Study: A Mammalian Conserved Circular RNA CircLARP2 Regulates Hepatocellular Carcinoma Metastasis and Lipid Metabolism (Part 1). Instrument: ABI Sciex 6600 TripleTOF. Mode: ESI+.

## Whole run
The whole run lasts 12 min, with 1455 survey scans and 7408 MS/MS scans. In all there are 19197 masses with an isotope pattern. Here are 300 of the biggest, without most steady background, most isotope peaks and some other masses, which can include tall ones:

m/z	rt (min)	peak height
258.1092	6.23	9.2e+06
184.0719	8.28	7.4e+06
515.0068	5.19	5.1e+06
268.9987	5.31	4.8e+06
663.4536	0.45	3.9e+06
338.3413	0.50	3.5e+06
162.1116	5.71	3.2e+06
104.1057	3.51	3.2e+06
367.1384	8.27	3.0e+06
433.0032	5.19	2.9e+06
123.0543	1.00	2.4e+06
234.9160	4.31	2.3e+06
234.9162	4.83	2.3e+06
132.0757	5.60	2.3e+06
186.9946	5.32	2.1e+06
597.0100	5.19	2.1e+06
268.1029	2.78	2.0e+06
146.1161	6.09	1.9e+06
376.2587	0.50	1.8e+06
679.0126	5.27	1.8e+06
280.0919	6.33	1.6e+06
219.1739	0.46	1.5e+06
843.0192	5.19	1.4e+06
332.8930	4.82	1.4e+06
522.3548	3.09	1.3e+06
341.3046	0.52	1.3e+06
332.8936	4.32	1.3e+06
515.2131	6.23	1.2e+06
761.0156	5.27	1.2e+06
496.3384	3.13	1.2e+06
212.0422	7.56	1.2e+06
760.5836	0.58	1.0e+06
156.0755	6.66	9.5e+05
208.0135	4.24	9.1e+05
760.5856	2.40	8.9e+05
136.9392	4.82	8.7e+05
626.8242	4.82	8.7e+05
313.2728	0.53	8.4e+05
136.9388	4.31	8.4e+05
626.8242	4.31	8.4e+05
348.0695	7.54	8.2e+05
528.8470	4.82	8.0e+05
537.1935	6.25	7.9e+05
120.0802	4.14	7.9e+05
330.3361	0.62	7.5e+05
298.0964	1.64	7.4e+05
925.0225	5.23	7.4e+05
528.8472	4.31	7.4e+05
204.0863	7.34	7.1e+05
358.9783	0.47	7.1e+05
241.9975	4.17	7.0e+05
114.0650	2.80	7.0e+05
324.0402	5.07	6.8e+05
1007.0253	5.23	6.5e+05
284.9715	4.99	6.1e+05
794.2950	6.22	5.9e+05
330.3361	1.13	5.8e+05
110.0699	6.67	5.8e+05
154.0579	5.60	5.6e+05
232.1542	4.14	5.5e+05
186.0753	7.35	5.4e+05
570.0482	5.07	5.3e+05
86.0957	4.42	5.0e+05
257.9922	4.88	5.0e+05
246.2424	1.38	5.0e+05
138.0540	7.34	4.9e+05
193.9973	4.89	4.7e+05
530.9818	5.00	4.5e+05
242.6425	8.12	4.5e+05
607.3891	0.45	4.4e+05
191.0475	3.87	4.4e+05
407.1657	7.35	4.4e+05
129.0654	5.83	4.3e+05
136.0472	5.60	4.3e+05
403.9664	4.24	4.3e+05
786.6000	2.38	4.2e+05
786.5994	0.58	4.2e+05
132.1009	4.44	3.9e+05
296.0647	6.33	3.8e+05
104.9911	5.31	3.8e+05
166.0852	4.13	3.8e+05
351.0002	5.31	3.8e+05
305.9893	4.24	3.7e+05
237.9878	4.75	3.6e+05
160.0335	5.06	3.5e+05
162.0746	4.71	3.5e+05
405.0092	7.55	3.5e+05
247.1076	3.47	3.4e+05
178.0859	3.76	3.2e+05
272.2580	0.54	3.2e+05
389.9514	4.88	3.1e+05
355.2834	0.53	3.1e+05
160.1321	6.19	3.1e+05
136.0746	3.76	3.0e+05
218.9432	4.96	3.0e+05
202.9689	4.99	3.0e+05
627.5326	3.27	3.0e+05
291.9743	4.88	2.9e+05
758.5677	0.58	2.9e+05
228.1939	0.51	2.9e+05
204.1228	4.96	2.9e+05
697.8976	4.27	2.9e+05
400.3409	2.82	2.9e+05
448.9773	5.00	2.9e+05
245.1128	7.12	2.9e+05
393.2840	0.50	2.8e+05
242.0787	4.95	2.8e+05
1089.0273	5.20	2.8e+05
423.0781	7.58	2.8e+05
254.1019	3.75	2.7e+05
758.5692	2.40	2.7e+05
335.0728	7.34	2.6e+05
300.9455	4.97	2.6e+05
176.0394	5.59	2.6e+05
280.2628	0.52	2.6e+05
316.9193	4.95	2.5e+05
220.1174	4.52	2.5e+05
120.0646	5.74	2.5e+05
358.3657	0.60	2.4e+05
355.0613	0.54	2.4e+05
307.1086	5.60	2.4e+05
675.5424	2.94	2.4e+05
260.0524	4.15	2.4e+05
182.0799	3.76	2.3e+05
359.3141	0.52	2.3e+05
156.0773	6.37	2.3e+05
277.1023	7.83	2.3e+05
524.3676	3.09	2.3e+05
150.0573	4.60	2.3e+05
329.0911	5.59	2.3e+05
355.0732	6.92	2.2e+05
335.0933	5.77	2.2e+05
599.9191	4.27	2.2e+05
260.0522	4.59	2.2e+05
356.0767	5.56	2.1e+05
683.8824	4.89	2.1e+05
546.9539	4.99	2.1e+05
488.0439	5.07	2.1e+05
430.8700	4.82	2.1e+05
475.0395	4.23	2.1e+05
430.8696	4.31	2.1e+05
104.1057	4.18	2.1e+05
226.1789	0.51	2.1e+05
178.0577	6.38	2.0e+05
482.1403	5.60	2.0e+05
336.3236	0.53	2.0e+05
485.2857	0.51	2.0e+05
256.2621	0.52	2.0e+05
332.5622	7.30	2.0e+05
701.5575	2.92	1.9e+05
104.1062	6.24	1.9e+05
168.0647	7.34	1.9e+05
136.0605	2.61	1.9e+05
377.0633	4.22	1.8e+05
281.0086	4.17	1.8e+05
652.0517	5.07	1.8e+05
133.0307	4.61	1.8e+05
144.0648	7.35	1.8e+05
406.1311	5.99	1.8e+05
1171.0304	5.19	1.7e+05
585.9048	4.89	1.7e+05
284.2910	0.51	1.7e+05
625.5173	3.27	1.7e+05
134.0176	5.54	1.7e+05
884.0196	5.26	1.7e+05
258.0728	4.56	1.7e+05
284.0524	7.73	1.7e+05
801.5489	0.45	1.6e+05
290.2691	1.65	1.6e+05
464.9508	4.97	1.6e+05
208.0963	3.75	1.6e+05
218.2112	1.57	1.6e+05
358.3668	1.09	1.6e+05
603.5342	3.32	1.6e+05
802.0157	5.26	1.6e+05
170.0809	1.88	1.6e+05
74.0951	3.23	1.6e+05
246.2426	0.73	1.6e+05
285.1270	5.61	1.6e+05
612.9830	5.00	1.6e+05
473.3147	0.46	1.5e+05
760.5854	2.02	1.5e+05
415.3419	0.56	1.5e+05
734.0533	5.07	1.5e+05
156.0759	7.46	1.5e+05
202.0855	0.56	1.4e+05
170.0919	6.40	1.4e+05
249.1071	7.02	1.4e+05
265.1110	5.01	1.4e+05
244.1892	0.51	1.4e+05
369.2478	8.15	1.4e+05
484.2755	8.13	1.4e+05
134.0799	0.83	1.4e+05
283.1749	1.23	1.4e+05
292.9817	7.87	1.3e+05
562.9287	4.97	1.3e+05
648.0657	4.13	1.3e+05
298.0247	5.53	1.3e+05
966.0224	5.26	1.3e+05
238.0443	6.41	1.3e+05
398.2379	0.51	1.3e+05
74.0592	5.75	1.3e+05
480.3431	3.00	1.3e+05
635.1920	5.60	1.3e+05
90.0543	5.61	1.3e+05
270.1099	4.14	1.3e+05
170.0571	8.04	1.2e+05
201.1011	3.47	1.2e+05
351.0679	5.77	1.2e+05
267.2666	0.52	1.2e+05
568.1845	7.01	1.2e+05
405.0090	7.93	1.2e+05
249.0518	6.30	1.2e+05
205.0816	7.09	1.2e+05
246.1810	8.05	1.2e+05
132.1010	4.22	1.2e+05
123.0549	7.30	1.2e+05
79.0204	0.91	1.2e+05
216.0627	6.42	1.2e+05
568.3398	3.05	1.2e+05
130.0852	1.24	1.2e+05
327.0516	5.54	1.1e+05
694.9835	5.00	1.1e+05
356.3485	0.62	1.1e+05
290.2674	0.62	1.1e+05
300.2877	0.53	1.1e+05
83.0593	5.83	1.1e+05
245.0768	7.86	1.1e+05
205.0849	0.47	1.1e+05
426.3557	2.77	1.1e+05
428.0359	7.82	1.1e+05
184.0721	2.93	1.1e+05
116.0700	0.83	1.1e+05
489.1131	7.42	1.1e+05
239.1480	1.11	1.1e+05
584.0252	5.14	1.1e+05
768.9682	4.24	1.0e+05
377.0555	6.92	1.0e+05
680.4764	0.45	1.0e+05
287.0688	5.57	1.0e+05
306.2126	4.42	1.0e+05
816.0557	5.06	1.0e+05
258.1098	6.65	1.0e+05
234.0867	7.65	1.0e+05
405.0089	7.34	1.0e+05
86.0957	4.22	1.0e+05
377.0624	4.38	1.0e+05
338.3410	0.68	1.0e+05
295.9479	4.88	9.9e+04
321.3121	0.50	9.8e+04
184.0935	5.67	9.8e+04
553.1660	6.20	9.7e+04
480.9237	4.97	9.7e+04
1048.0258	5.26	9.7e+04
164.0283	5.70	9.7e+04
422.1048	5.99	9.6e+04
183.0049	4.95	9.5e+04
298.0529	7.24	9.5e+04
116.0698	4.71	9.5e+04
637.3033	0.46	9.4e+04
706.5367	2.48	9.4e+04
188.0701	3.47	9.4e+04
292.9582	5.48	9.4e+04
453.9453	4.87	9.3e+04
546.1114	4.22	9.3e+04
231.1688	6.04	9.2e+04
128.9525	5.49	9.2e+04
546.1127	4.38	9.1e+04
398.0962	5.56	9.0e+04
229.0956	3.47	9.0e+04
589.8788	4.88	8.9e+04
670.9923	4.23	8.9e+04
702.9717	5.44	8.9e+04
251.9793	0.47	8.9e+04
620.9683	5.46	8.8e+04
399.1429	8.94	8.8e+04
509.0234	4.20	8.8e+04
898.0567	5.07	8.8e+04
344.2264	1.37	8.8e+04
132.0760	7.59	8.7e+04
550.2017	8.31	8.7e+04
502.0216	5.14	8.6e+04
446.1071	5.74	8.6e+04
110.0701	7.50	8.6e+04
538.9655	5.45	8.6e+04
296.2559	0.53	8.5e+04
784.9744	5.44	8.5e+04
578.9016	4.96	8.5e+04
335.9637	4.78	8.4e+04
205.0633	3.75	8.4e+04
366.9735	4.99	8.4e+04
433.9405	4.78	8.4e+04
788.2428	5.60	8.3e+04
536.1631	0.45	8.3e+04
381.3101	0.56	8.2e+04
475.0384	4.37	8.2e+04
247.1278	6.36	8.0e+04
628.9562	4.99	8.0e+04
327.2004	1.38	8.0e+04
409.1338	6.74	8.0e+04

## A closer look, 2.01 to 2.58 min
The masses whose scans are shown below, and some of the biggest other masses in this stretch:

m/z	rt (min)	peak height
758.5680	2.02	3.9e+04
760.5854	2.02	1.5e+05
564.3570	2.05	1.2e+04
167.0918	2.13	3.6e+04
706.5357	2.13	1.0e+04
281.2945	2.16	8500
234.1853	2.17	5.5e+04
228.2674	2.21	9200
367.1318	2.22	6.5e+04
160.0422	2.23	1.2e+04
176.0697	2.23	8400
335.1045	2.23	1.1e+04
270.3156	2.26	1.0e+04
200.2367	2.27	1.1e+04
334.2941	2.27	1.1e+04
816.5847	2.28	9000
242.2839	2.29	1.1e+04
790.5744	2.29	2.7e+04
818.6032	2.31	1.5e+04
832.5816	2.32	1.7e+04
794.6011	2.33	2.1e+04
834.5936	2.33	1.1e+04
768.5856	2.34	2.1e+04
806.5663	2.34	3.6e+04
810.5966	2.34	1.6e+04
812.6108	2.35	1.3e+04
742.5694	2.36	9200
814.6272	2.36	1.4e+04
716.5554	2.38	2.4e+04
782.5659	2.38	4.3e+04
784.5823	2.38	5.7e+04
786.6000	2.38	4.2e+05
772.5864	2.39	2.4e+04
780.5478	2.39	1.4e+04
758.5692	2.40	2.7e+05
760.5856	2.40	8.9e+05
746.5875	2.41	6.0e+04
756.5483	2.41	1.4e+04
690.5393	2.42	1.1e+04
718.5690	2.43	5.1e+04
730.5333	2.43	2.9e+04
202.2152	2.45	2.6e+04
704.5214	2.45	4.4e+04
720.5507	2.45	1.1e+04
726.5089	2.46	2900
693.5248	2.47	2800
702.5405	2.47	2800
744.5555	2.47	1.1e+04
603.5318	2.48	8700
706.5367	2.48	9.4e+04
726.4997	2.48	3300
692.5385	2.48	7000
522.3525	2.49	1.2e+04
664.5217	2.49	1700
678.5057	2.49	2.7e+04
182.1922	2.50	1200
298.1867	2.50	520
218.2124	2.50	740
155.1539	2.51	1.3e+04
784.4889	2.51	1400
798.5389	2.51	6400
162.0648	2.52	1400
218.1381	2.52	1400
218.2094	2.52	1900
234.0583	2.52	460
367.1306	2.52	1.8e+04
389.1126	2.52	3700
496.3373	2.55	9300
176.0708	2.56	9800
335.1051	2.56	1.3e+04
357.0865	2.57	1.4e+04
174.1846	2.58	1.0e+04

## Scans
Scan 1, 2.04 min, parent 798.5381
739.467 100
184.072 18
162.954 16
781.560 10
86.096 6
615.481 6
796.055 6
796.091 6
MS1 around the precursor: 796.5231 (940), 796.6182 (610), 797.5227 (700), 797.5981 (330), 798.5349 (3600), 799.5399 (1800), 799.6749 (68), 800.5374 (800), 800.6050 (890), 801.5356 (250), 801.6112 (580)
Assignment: Likely the lipid PC 34:1 (C42H82NO8P, [M+K]+).
Peak assignments:
- 739.467 C39H73KO8P+ loss of C3H9N
- 162.954 C2H5KO4P+
- 86.096 C5H12N+

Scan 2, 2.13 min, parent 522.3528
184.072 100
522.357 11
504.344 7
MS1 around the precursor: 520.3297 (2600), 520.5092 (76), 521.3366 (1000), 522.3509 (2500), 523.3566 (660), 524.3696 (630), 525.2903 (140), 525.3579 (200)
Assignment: The ion is C26H53NO7P+.
Peak assignments:
- 522.357 precursor
- 504.344 C26H51NO6P+ loss of H2O
- 184.072 C5H15NO4P+

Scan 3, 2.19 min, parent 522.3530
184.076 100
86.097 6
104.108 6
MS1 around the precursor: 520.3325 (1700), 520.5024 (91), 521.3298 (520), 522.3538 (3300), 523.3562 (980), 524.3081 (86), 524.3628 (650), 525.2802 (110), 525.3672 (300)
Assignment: The ion is C26H53NO7P+.
Peak assignments:
- 184.076 C12H10NO+
- 86.097 C5H12N+

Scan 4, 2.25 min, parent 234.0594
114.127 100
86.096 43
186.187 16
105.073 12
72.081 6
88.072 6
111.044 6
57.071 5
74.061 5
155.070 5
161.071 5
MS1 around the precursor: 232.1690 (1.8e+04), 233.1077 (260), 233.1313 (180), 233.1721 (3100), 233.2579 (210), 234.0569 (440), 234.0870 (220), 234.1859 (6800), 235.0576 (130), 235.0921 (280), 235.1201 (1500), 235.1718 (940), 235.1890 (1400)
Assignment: Formula candidates: C9H16NO2S2+ 0.14. Small ions: 72.081 C4H10N+. The spectrum may be mixed.

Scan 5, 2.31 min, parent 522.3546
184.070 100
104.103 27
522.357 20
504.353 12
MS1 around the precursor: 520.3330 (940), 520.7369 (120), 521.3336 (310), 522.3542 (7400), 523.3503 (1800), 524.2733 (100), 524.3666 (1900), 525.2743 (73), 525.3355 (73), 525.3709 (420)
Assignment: The ion is C26H53NO7P+. A better scan would help confirm this.

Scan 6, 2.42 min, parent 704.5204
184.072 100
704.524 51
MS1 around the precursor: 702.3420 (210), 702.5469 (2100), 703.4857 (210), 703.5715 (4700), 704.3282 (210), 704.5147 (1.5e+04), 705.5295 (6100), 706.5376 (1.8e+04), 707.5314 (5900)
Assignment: Lipid PC 30:1 (C38H74NO8P, [M+H]+); chains and positions are not fixed.
Peak assignments:
- 704.524 precursor
- 184.072 C5H15NO4P+

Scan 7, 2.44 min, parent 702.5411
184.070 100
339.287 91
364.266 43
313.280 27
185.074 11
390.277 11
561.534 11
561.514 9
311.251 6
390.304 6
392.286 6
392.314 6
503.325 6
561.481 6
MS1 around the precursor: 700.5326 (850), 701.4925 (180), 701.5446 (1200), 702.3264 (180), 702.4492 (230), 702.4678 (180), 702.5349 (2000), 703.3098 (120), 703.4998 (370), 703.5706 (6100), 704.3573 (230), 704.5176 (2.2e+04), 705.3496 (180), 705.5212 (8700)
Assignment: Best ion formula, uncertain: C39H77NO7P+.

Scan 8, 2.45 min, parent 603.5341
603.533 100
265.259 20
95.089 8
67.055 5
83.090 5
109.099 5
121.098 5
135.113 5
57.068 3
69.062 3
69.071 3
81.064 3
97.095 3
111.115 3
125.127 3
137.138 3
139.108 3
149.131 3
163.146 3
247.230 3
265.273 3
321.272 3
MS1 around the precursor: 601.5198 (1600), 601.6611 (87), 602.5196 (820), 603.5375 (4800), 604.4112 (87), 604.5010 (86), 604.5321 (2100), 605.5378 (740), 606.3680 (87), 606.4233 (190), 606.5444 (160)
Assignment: Best ion formula, uncertain: C39H71O4+. A better scan would help confirm this.

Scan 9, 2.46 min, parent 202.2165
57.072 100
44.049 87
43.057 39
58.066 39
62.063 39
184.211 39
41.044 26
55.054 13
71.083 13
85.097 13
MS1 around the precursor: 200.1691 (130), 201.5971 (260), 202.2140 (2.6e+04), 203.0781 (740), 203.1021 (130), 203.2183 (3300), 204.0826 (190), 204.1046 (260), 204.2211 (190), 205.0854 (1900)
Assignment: Likely formula C12H27NO ([M+H]+, ion C12H28NO+). Much of the strong signal is not assigned to this ion.

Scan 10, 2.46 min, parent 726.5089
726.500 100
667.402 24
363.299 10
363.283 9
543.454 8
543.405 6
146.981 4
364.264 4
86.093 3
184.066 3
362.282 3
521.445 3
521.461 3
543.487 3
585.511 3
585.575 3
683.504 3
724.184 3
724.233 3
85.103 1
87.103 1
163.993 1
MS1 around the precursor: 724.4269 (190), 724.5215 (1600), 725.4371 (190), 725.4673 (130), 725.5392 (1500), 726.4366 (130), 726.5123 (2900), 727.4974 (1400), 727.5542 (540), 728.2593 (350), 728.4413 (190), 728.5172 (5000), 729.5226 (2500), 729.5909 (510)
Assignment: Best ion formula, uncertain: C38H74NNaO8P+. A better scan would help confirm this.
Peak assignments:
- 726.500 precursor
- 543.487 C33H68O3P+
- 364.264 C25H34NO+
- 146.981 C2H5NaO4P+

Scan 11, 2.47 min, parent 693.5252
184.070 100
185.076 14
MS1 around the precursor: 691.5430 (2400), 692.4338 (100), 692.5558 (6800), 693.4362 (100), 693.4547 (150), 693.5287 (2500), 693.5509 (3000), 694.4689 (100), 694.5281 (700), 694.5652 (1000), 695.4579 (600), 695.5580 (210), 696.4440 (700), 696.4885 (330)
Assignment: The ion is C37H75NO8P+. What was isolated is the M+1 isotope of that ion. The spectrum may be mixed.

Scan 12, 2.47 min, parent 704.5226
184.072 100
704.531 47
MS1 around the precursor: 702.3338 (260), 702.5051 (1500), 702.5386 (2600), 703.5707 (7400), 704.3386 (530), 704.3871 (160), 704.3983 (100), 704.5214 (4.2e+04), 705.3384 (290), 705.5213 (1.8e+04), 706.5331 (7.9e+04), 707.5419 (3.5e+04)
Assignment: Likely formula C38H74NO8P ([M+H]+, ion C38H75NO8P+). Likely class: Glycerophospholipids.
Peak assignments:
- 184.072 C5H15NO4P+

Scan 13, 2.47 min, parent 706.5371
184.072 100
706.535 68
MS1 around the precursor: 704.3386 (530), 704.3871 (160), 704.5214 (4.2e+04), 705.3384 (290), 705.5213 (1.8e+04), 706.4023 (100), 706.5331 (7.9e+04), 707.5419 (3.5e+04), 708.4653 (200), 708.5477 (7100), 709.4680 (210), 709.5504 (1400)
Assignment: Likely formula C38H76NO8P ([M+H]+, ion C38H77NO8P+). A better scan would help confirm this.
Peak assignments:
- 706.535 precursor
- 184.072 C5H15NO4P+

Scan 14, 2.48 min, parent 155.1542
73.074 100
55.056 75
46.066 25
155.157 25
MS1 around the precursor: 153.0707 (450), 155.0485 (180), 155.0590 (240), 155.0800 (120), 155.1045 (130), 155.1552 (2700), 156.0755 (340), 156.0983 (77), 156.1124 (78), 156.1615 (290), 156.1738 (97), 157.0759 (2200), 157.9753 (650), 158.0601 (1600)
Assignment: Best ion formula, uncertain: C9H19N2+. A better scan would help confirm this. Much of the strong signal is not assigned to this ion.

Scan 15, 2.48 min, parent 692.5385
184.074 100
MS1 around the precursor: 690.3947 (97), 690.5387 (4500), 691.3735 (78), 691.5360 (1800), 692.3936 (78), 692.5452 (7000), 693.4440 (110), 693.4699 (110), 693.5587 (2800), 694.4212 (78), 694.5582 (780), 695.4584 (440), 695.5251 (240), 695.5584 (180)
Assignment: Best ion formula, uncertain: C38H77NO7P+. What was isolated is the M+2 isotope of that ion.

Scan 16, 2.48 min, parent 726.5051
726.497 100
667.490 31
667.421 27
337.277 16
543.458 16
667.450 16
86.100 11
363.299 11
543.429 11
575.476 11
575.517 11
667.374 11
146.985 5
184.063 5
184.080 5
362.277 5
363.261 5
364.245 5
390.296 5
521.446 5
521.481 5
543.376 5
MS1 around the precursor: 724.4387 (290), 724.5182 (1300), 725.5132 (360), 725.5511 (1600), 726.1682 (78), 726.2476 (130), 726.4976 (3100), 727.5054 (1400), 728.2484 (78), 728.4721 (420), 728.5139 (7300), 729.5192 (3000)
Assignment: Appears at about the same time as scan 6, and together they fit one molecule, C38H74NO8P, as [M+H]+ there and [M+Na]+ here. Tentatively the lipid PC 30:1 (C38H74NO8P, [M+Na]+).
Peak assignments:
- 726.497 precursor
- 575.517 C34H72O4P+
- 575.476 C33H68O5P+
- 146.985 C4H4O4P+

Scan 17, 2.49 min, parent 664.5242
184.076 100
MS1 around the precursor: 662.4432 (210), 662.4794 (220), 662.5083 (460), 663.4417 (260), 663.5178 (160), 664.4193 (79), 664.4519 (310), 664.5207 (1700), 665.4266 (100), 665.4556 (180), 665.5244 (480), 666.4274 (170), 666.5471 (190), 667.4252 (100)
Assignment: Lipid PC O-28:0 (C36H74NO7P, [M+H]+); chains and positions are not fixed.
Peak assignments:
- 184.076 C12H10NO+

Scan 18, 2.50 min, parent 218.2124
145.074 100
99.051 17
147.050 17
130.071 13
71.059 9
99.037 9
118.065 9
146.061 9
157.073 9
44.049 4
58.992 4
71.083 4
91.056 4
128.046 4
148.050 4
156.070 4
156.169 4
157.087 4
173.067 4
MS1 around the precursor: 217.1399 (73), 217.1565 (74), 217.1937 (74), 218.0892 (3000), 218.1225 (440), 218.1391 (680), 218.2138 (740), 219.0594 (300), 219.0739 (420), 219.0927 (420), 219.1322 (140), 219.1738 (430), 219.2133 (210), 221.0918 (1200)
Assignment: No confident match or formula. The spectrum may be mixed.

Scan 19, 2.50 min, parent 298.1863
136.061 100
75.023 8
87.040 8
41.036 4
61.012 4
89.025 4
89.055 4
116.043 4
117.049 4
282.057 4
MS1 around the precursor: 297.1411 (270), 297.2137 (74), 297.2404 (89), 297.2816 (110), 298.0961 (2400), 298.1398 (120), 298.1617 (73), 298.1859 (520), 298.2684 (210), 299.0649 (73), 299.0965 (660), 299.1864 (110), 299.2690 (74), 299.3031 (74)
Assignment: Best ion formula, uncertain: C12H28NO7+. This spectrum alone may not be enough to confirm it. The spectrum may be mixed.

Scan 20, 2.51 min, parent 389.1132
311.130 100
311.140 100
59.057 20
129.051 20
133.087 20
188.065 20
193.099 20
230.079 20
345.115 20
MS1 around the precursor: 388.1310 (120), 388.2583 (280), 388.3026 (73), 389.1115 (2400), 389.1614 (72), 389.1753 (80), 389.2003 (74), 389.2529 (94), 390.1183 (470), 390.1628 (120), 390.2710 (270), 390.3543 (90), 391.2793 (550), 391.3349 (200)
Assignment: Best ion formula, uncertain: C17H22N2NaO5S+. A better scan would help confirm this.

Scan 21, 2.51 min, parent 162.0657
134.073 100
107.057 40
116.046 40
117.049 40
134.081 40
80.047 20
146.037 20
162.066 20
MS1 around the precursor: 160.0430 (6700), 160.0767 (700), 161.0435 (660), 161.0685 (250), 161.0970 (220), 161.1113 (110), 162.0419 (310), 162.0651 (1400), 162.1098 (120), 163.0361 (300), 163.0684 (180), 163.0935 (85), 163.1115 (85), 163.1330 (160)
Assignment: Best ion formula, uncertain: C8H8N3O+. A better scan would help confirm this. Much of the strong signal is not assigned to this ion.

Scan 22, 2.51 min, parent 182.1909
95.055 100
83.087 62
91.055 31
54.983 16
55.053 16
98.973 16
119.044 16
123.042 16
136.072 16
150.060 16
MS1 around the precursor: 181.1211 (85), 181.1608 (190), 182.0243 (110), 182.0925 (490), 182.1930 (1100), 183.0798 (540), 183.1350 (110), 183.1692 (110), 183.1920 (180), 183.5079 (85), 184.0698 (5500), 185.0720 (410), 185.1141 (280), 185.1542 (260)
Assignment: Best ion formula, uncertain: C12H24N+. Much of the strong signal is not assigned to this ion.

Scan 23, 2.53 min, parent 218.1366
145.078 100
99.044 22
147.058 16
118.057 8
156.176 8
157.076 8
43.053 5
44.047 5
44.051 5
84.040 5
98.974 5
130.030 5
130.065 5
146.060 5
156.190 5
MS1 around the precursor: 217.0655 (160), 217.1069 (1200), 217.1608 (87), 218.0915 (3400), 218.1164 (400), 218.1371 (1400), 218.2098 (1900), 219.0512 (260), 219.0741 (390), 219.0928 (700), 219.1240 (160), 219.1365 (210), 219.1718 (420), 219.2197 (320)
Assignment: Small ions: 43.053 C3H7+. The spectrum may be mixed.

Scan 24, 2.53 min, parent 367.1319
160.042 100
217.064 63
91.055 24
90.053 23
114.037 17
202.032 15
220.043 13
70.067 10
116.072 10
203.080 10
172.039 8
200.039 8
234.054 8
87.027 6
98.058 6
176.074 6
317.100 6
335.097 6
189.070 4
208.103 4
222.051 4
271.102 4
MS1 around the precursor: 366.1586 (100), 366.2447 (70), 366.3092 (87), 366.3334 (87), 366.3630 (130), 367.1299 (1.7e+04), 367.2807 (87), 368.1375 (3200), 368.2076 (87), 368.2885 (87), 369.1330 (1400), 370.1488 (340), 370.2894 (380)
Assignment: Tentatively COC(=O)C(NC(=O)Cc1ccccc1)C1NC(C(=O)O)C(C)(C)S1 or a related isomer (C17H22N2O5S, [M+H]+).
Structure candidates for C17H22N2O5S [M+H]+, most likely first:
- COC(=O)C(NC(=O)Cc1ccccc1)C1NC(C(=O)O)C(C)(C)S1, p=29%
- something else, p=71%
Peak assignments:
- 234.054 C15H8NO2+
- 220.043 C11H10NO2S+
- 203.080 C11H11N2O2+
- 202.032 C11H8NOS+
- 176.074 C7H14NO2S+
- 172.039 C10H6NO2+
- 160.042 C6H10NO2S+
- 114.037 C5H8NS+
- 91.055 C7H7+
- 90.053 C3H8NO2+
- 87.027 C4H7S+

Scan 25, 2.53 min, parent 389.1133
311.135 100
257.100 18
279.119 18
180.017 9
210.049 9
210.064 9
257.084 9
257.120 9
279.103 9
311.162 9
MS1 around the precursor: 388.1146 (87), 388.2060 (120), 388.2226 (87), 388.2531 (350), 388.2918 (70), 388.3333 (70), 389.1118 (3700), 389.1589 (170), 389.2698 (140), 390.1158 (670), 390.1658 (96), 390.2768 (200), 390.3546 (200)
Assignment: Elutes with scan 24, and the two masses fit one molecule, C17H22N2O5S, as [M+H]+ there and [M+Na]+ here. [M+Na]+ of C17H22N2O5S; best candidate, uncertain: COC(=O)C(NC(=O)Cc1ccccc1)C1NC(C(=O)O)C(C)(C)S1.
Structure candidates for C17H22N2O5S [M+Na]+, most likely first:
- COC(=O)C(NC(=O)Cc1ccccc1)C1NC(C(=O)O)C(C)(C)S1, p=66%
- something else, p=34%
Peak assignments:
- 311.135 C16H20N2NaO3+ loss of CH2O2S
- 279.119 C13H20NaO5+
- 257.100 C16H17OS+
- 257.084 C12H17O4S+

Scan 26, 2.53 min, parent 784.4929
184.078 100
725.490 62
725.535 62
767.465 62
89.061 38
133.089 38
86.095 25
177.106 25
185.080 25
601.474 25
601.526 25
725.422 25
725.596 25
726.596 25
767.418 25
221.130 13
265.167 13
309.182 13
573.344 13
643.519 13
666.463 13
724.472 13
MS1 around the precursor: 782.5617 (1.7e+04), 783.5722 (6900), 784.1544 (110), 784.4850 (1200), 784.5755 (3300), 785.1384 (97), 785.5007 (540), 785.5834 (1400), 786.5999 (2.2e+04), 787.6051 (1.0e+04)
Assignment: Losses from the precursor: NH3 to 767.465, C3H9N to 725.422, C2H4O2 to 724.472.

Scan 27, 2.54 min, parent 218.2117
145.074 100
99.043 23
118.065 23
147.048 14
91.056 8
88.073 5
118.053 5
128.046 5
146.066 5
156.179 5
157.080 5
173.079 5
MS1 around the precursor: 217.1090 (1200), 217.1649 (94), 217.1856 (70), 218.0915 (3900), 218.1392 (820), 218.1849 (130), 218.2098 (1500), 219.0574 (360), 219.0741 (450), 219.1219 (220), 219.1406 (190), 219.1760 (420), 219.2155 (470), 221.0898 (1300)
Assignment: Best ion formula, uncertain: C12H28NO2+. This spectrum alone may not be enough to confirm it. Much of the strong signal is not assigned to this ion. The spectrum may be mixed.

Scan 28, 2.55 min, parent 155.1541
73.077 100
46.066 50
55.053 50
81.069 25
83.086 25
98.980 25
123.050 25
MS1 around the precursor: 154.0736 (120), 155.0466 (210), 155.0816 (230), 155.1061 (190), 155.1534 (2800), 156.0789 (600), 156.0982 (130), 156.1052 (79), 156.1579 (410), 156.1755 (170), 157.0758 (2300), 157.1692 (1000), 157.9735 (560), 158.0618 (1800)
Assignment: Likely formula C9H18N2 ([M+H]+, ion C9H19N2+). Likely class: Organonitrogen compounds.
Structure candidates for C9H18N2 [M+H]+, most likely first:
- N'-cyclohexyl-N,N-dimethylmethanimidamide, CN(C)C=NC1CCCCC1, p=46%
- something else, p=54%
Peak assignments:
- 83.086 C6H11+ loss of C3H8N2
- 81.069 C6H9+ loss of C3H10N2
- 73.077 C3H9N2+ loss of C6H10
- 46.066 C2H8N+

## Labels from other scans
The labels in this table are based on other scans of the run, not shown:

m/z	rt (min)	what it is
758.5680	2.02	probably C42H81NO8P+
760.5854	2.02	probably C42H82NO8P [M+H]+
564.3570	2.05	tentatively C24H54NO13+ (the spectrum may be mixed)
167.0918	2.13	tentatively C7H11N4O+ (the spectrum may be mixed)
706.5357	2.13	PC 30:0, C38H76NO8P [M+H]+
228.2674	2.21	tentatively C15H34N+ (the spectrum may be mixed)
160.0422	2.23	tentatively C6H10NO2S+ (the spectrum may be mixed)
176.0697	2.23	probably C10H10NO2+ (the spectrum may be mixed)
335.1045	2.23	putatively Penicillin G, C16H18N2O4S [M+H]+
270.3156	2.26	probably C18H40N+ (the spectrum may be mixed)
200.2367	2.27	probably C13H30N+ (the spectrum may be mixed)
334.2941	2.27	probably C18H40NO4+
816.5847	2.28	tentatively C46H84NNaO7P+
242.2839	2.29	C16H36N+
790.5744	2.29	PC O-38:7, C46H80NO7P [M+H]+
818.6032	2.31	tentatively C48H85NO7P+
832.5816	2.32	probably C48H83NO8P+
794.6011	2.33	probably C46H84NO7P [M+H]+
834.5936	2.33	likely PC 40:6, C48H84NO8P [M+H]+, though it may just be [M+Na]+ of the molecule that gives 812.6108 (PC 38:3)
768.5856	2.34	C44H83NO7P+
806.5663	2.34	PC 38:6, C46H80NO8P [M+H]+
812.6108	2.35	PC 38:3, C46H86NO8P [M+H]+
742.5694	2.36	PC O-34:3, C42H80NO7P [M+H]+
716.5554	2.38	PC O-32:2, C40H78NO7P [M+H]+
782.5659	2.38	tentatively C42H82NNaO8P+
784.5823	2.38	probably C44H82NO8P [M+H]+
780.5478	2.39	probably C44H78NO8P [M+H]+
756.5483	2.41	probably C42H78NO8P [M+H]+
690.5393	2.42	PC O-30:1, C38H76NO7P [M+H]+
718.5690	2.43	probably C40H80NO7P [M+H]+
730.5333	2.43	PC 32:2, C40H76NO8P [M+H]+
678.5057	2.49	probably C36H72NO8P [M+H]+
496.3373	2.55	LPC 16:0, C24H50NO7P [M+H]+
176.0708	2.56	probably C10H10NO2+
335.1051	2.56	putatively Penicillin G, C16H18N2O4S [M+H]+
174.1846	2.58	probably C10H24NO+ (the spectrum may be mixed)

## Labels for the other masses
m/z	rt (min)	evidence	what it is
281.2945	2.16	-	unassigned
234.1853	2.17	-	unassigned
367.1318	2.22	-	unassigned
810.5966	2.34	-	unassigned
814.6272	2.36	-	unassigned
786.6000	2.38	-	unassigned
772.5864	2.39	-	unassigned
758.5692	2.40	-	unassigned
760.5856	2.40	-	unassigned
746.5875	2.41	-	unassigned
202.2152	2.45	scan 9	probably C12H27NO [M+H]+ (the spectrum may be mixed)
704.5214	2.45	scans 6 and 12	PC 30:1, C38H74NO8P [M+H]+
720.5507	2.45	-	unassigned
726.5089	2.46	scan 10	tentatively C38H74NNaO8P+
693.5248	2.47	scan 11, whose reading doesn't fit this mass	unassigned
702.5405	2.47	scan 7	tentatively C39H77NO7P+
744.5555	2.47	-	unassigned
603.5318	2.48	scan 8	tentatively C39H71O4+
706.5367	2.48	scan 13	probably C38H76NO8P [M+H]+
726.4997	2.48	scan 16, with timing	probably [M+Na]+ of the molecule that gives 704.5214 (PC 30:1)
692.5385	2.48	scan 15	perhaps an isotope peak of C38H77NO7P+
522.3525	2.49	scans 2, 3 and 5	C26H53NO7P+
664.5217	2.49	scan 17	PC O-28:0, C36H74NO7P [M+H]+
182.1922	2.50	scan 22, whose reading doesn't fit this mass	unassigned
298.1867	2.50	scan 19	tentatively C12H28NO7+ (the spectrum may be mixed)
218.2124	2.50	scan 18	unassigned
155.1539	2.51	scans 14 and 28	probably C9H18N2 [M+H]+
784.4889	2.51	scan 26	unassigned
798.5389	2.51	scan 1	likely PC 34:1, C42H82NO8P [M+K]+
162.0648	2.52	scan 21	tentatively C8H8N3O+ (the spectrum may be mixed)
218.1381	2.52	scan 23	unassigned
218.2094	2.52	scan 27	tentatively C12H28NO2+ (the spectrum may be mixed)
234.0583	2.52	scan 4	unassigned
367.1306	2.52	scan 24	tentatively COC(=O)C(NC(=O)Cc1ccccc1)C1NC(C(=O)O)C(C)(C)S1 or an isomer, C17H22N2O5S [M+H]+
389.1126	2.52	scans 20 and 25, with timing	probably [M+Na]+ of the molecule that gives 367.1306 (C17H22N2O5S)
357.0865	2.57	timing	probably [M+Na]+ of the molecule that gives 335.1051 (putatively Penicillin G)

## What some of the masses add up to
- At 2.45 min, 2 masses probably come from one molecule, PC 30:1 (C38H74NO8P): 704.5214 [M+H]+ and 726.4997 [M+Na]+.
- At 2.52 min, 2 masses probably come from one molecule, tentatively COC(=O)C(NC(=O)Cc1ccccc1)C1NC(C(=O)O)C(C)(C)S1 or an isomer (C17H22N2O5S): 367.1306 [M+H]+ and 389.1126 [M+Na]+.
- At 2.56 min, 2 masses probably come from one molecule, putatively Penicillin G (C16H18N2O4S): 335.1051 [M+H]+ and 357.0865 [M+Na]+.